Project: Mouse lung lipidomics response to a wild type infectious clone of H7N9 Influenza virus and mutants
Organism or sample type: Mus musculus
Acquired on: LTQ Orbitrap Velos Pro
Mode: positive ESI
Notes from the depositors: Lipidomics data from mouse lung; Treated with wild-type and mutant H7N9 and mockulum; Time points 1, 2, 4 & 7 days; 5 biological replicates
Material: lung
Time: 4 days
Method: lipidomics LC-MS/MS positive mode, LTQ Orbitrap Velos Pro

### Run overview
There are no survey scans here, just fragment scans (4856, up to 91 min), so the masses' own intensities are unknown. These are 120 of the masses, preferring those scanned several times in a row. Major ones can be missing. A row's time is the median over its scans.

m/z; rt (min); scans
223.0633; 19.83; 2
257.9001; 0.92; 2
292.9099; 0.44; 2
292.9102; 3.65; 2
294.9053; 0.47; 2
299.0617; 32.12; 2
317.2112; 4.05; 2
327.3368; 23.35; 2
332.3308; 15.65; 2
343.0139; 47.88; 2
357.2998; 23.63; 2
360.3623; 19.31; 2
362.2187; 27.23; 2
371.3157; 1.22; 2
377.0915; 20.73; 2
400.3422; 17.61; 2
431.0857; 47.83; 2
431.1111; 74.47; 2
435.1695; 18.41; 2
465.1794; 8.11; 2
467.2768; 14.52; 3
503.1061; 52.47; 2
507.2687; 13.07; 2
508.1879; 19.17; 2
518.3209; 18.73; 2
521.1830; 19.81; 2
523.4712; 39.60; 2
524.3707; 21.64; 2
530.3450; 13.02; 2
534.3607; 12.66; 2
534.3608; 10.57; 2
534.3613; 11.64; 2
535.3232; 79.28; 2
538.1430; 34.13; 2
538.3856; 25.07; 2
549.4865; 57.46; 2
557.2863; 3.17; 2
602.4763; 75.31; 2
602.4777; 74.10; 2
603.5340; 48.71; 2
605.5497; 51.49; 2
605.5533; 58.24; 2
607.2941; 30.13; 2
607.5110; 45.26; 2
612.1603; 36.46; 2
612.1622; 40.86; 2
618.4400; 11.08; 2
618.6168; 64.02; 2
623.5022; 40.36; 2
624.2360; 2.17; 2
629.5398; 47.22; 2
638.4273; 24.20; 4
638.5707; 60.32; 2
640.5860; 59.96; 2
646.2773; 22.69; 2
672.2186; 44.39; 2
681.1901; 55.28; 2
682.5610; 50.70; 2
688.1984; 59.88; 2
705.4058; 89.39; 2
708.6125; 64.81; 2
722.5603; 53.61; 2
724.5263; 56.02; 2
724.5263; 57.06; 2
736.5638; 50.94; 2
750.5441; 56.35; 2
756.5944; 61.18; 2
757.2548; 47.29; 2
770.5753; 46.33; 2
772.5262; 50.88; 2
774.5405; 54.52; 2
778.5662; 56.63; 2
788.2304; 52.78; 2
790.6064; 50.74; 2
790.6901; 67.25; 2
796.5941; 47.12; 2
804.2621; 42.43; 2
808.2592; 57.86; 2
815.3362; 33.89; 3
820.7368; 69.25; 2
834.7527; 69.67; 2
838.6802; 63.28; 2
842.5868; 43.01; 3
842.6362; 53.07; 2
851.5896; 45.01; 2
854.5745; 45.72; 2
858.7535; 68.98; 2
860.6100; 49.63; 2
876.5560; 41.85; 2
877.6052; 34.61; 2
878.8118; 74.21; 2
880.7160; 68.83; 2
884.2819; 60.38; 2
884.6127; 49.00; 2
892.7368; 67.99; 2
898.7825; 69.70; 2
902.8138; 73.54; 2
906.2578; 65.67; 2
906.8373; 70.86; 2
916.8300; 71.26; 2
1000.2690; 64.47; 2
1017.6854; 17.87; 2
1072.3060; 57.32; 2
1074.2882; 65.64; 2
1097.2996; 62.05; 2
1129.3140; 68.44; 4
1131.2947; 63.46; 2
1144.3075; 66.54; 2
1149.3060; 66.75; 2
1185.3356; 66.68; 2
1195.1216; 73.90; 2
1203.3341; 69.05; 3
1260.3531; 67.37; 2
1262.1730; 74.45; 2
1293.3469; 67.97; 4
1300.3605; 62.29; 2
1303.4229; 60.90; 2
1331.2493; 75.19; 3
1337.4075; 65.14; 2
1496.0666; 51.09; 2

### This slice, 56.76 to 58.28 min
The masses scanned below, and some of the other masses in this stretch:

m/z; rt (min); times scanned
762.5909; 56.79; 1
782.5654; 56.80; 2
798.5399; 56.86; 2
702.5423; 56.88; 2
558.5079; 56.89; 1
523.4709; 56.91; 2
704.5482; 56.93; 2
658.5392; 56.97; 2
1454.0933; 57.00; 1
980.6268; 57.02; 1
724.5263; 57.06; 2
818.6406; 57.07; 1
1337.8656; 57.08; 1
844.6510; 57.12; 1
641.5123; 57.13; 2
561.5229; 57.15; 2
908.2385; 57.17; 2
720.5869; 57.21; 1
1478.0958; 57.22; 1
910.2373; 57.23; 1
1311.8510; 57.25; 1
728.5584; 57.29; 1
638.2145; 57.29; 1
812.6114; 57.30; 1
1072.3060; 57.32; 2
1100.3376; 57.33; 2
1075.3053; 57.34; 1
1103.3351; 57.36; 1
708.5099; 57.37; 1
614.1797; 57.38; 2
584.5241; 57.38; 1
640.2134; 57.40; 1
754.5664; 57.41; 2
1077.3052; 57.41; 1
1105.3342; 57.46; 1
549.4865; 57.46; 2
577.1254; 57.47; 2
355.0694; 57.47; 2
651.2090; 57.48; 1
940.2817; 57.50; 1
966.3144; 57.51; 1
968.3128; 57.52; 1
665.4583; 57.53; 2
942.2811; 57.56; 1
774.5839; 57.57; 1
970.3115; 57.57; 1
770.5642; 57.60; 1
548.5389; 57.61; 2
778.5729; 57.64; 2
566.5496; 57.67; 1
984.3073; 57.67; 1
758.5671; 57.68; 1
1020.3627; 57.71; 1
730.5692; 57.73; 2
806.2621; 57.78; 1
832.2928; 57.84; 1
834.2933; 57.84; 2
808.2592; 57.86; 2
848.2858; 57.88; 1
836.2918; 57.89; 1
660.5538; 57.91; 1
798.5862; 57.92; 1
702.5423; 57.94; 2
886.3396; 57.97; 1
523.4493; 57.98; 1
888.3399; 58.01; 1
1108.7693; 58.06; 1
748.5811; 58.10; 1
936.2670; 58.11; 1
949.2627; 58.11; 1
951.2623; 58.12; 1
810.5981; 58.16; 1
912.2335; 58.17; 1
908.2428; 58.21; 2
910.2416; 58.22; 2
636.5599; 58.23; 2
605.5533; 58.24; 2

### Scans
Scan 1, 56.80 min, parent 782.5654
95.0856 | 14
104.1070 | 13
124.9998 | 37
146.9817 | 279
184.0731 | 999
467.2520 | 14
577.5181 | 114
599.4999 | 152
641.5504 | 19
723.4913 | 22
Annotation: Ion formula C42H82NNaO8P+; adduct and structure open. (p = 0.97). Class: Glycerophospholipids.
Fragment ions:
146.9817: C2H5NaO4P+
599.4999: C37H68NaO4+

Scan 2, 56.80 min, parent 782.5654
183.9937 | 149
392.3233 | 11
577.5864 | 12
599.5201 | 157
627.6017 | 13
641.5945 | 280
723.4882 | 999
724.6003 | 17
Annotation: Ion formula C42H82NNaO8P+; adduct and structure open. A better scan would help confirm this.

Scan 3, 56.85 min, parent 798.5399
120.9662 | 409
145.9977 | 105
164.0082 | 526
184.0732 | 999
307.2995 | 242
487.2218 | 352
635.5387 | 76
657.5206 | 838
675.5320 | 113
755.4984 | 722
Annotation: Ion formula C45H78NNaO7P+; adduct and structure open. (p = 0.92). Class: Glycerophospholipids.
Fragment ions:
145.9977: C2H6NNaO3P+
164.0082: C2H8NNaO4P+
307.2995: C21H39O+
487.2218: C25H37NaO6P+
657.5206: C43H70NaO3+
755.4984: C43H73NaO7P+ (loss of C2H5N)

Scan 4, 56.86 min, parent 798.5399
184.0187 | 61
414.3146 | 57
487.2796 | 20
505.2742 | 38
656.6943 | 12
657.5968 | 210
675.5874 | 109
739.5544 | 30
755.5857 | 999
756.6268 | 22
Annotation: Ion formula C45H78NNaO7P+; adduct and structure open. A better scan would help confirm this. Much of the strong signal is not assigned to this ion.

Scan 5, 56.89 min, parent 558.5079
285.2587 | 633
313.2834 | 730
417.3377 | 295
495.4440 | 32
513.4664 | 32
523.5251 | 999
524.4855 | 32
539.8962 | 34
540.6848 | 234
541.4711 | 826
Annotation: Tentative composition C33H68NO5+. A better scan would help confirm this.

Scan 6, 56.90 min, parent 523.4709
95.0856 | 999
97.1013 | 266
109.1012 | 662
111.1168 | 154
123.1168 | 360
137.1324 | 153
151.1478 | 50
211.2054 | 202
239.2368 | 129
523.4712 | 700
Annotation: Ion formula C33H63O4+; adduct and structure open. (p = 0.96). Class: Glycerolipids.
Fragment ions:
95.0856: C7H11+
97.1013: C7H13+
109.1012: C8H13+
111.1168: C8H15+
123.1168: C9H15+
137.1324: C10H17+
151.1478: C11H19+
211.2054: C14H27O+
239.2368: C16H31O+
523.4712: precursor

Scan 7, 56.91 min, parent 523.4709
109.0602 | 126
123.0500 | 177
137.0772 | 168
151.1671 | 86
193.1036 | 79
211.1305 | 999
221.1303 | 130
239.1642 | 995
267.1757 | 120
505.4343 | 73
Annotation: Ion formula C33H63O4+; adduct and structure open. A better scan would help confirm this.

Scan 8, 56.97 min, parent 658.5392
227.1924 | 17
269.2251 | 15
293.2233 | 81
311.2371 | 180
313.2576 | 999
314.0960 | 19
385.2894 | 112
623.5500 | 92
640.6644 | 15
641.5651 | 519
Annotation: Tentative composition C41H72NO5+. Much of the strong signal is not assigned to this ion.

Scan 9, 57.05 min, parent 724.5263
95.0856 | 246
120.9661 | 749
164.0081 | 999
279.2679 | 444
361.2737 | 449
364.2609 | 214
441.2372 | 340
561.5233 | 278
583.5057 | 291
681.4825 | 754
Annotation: Tentative composition C41H75NO7P+. (p = 0.79). Class: Glycerophospholipids.
Fragment ions:
95.0856: C7H11+
279.2679: C19H35O+
361.2737: C23H37O3+
364.2609: C18H39NO4P+
561.5233: C37H69O3+
583.5057: C39H67O3+
681.4825: C39H70O7P+ (loss of C2H5N)

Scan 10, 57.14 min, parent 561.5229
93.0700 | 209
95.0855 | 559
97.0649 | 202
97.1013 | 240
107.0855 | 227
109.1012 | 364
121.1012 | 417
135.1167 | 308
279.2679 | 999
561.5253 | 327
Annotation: Tentative composition C37H69O3+. (p = 0.87).
Fragment ions:
93.0700: C7H9+
95.0855: C7H11+
97.0649: C6H9O+
97.1013: C7H13+
107.0855: C8H11+
109.1012: C8H13+
121.1012: C9H13+
135.1167: C10H15+
279.2679: C19H35O+
561.5253: precursor

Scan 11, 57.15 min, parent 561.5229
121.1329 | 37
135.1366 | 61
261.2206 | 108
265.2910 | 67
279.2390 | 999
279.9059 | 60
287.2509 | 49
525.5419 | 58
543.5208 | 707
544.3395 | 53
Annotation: Tentative composition C37H69O3+. A better scan would help confirm this. Much of the strong signal is not assigned to this ion.

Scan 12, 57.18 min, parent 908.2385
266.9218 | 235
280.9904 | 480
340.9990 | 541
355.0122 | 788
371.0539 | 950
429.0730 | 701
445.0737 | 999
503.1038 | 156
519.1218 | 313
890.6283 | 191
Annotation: Likely siloxane background ion. A better scan would help confirm this. (p = 0.93)

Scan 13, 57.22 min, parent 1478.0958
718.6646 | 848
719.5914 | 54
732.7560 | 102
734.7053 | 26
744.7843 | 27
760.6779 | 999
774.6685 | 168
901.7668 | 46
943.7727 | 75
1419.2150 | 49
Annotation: Tentative composition C82H156N2NaO14P2+. Another ion of the same compound would help confirm this. Much of the strong signal is not assigned to this ion.

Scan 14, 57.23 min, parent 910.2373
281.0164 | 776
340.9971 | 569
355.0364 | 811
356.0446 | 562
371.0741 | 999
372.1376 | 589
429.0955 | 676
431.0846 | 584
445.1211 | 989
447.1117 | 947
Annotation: Likely siloxane background ion. A better scan would help confirm this. (p = 0.93)

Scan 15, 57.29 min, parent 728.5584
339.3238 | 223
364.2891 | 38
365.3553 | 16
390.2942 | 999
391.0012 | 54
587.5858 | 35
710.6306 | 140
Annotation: Tentative composition C41H79NO7P+. A better scan would help confirm this.

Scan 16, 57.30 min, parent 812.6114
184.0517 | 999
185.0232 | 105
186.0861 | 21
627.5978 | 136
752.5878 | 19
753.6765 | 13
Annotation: Tentatively the lipid PC 36:0 (C44H88NO8P, [M+Na]+). (p = 0.55)

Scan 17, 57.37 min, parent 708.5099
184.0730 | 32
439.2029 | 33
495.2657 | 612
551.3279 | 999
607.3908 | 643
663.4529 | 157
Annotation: Precursor loses C2H7N to 663.4529. Formula candidates: C44H71NO4P+ 0.12. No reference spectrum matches.

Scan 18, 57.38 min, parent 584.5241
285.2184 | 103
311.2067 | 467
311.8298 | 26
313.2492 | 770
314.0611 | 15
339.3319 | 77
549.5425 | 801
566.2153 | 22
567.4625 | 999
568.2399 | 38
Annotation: Tentative composition C35H70NO5+. Much of the strong signal is not assigned to this ion.

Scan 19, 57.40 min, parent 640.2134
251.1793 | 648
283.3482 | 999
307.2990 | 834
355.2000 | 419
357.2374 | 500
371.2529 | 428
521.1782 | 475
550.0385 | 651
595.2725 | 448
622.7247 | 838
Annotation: Formula: undetermined. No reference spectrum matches.

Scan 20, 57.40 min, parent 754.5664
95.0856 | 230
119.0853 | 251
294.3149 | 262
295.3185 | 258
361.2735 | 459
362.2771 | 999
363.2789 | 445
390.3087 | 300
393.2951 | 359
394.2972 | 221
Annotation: Small ions: 119.0853 C9H11+, 95.0856 C7H11+. Formula: undetermined. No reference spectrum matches.

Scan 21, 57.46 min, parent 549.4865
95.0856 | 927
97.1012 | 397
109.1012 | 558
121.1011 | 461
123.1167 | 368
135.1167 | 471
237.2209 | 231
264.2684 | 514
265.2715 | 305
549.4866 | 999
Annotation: Ion C35H65O4+, likely [M+H-H2O]+ of C35H66O5; structure open. A better scan would help confirm this. (p = 0.84).
Fragment ions:
95.0856: C7H11+
97.1012: C7H13+
109.1012: C8H13+
121.1011: C9H13+
123.1167: C9H15+
135.1167: C10H15+
237.2209: C16H29O+
549.4866: precursor

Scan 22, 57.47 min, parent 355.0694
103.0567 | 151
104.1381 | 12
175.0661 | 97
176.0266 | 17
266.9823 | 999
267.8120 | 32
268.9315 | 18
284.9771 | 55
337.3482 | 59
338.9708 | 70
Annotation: Likely siloxane background ion. A better scan would help confirm this. (p = 0.93)

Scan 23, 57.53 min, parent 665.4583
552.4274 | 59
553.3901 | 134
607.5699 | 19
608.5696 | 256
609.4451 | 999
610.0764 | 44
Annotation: Tentatively Tris(2,4-di-tert-butylphenyl)phosphate, CC(C)(C)c1ccc(OP(=O)(Oc2ccc(C(C)(C)C)cc2C(C)(C)C)Oc2ccc(C(C)(C)C)cc2C(C)(C)C)c(C(C)(C)C)c1 (C42H63O4P, [M+H]+). What was isolated is the M+2 isotope of that ion. (p = 0.62)

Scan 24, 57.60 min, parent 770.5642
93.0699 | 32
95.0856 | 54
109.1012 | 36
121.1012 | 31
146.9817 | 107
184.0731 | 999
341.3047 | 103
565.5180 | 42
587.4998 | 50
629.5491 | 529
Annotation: Tentative composition C43H81NO8P+. A better scan would help confirm this. (p = 0.53).
Fragment ions:
95.0856: C7H11+
184.0731: C5H15NO4P+
341.3047: C21H41O3+
565.5180: C36H69O4+
629.5491: C41H73O4+

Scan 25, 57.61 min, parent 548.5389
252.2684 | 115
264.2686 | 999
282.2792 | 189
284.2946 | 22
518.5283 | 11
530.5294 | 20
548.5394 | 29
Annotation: Fragments are those of a ceramide. Mass fits Cer 18:1;O2/18:0, C36H71NO3, as [M+H-H2O]+.
Fragment ions:
252.2684: C17H34N+
264.2686: C18H34N+
282.2792: C18H36NO+
548.5394: precursor

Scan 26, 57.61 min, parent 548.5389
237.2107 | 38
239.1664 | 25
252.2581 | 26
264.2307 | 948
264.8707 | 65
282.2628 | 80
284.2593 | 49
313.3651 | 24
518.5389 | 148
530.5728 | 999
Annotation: Ion formula C36H70NO2+; adduct and structure open. A better scan would help confirm this.

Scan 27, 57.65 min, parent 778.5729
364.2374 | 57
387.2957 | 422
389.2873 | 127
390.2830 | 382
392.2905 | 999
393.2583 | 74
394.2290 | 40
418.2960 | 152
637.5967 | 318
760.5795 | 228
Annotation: Ion formula C45H81NO7P+; adduct and structure open.

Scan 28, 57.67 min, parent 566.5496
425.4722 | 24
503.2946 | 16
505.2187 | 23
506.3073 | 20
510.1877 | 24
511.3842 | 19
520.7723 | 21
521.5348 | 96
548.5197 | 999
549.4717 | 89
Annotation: Tentative composition C36H72NO3+. A better scan would help confirm this.

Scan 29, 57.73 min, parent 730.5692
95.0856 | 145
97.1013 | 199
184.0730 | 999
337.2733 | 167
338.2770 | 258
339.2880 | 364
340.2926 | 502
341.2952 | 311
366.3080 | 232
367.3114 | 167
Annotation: Tentative composition C41H81NO7P+. A better scan would help confirm this. (p = 0.60).
Fragment ions:
95.0856: C7H11+
97.1013: C7H13+
184.0730: C5H15NO4P+
337.2733: C21H37O3+
339.2880: C21H39O3+

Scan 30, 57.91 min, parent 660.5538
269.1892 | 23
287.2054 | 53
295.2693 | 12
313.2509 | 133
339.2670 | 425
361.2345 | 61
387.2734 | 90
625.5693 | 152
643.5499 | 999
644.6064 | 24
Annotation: Ion formula C41H74NO5+; adduct and structure open. A better scan would help confirm this.

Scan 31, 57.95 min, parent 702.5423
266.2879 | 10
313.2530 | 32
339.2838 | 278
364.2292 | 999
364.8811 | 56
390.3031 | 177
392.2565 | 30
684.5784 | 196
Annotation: Ion formula C39H77NO7P+; adduct and structure open. A better scan would help confirm this.

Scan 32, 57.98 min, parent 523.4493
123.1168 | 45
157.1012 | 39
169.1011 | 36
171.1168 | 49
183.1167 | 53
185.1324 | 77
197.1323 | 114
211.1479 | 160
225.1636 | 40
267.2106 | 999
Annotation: Ion formula C36H59O2+; adduct and structure open. (p = 0.96).
Fragment ions:
123.1168: C9H15+
171.1168: C13H15+
183.1167: C14H15+
185.1324: C14H17+
197.1323: C15H17+
211.1479: C16H19+
225.1636: C17H21+
267.2106: C20H27+

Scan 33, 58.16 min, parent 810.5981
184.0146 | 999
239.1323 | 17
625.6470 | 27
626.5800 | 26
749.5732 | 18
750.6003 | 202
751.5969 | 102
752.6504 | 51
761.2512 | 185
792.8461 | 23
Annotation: Tentative composition C46H85NO8P+. (p = 0.84) Class: Glycerophospholipids. A better scan would help confirm this.

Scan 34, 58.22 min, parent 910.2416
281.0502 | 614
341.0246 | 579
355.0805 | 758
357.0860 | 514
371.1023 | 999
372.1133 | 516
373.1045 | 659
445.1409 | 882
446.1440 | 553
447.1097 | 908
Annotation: Likely siloxane background ion. A better scan would help confirm this. (p = 0.93)

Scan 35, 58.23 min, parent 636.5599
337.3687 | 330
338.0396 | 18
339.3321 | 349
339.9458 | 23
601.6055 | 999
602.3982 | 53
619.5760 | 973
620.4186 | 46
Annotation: Likely inorganic or metal-containing ion. (p = 0.80)

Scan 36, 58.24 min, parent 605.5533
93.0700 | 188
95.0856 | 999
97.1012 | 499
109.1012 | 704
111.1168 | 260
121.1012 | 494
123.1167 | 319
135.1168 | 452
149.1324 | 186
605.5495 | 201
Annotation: Ion formula C39H73O4+; adduct and structure open. (p = 1.00). Class: Glycerolipids.
Fragment ions:
93.0700: C7H9+
95.0856: C7H11+
97.1012: C7H13+
109.1012: C8H13+
111.1168: C8H15+
121.1012: C9H13+
123.1167: C9H15+
135.1168: C10H15+
149.1324: C11H17+
605.5495: precursor

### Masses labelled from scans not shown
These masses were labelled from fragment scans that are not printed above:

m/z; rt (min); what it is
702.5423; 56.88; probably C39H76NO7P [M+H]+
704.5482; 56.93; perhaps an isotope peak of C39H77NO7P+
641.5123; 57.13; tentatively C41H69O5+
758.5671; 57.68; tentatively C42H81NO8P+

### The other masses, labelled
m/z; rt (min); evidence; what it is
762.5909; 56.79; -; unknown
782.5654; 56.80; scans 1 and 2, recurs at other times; C42H82NNaO8P+ (perhaps background, or a peak's tail)
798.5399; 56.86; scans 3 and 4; C45H78NNaO7P+
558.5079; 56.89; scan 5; tentatively C33H68NO5+
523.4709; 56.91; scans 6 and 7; C33H63O4+
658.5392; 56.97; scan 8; tentatively C41H72NO5+ (the spectrum may be mixed)
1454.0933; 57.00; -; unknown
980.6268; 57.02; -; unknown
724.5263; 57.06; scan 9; tentatively C41H75NO7P+
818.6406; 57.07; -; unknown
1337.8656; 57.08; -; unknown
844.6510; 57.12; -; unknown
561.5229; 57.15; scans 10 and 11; tentatively C37H69O3+
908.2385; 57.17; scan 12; probably a siloxane background ion
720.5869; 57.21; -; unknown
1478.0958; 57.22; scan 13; tentatively C82H156N2NaO14P2+ (the spectrum may be mixed)
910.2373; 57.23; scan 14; probably a siloxane background ion
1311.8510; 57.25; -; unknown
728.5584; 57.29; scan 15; tentatively C41H79NO7P+
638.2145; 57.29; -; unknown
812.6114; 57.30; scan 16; tentatively PC 36:0, C44H88NO8P [M+Na]+
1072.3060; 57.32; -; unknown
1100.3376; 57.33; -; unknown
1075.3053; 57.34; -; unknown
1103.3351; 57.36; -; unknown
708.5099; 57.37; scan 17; unknown
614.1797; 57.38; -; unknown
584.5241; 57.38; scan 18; tentatively C35H70NO5+ (the spectrum may be mixed)
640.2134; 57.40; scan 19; unknown
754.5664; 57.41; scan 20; unknown
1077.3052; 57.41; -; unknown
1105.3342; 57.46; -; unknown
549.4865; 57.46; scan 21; probably C35H66O5 [M+H-H2O]+
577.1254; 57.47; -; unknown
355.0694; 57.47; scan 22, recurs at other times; probably a siloxane background ion (perhaps background, or a peak's tail)
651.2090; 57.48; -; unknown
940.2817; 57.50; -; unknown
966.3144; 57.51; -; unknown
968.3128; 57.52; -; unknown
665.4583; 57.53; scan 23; perhaps an isotope peak of C42H64O4P+
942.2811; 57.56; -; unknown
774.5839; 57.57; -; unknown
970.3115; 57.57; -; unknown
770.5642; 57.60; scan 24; tentatively C43H81NO8P+
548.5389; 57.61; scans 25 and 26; Cer 18:1;O2/18:0, C36H71NO3 [M+H-H2O]+
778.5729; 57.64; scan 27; probably C45H81NO7P+
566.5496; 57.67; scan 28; tentatively C36H72NO3+
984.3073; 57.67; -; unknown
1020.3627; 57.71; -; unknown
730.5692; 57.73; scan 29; tentatively C41H81NO7P+
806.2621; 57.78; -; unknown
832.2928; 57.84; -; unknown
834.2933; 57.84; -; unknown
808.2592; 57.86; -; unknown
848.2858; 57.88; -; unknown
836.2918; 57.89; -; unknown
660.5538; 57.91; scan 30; probably C41H74NO5+
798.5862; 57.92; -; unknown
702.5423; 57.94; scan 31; probably C39H77NO7P+
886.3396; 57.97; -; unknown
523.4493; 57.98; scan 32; C36H59O2+
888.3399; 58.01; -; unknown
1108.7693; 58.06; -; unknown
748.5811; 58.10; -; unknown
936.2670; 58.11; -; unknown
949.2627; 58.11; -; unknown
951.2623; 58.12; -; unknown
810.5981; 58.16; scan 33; tentatively C46H85NO8P+
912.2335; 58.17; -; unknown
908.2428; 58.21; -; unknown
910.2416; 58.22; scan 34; probably a siloxane background ion
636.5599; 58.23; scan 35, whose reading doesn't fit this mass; unknown
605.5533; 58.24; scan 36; C39H73O4+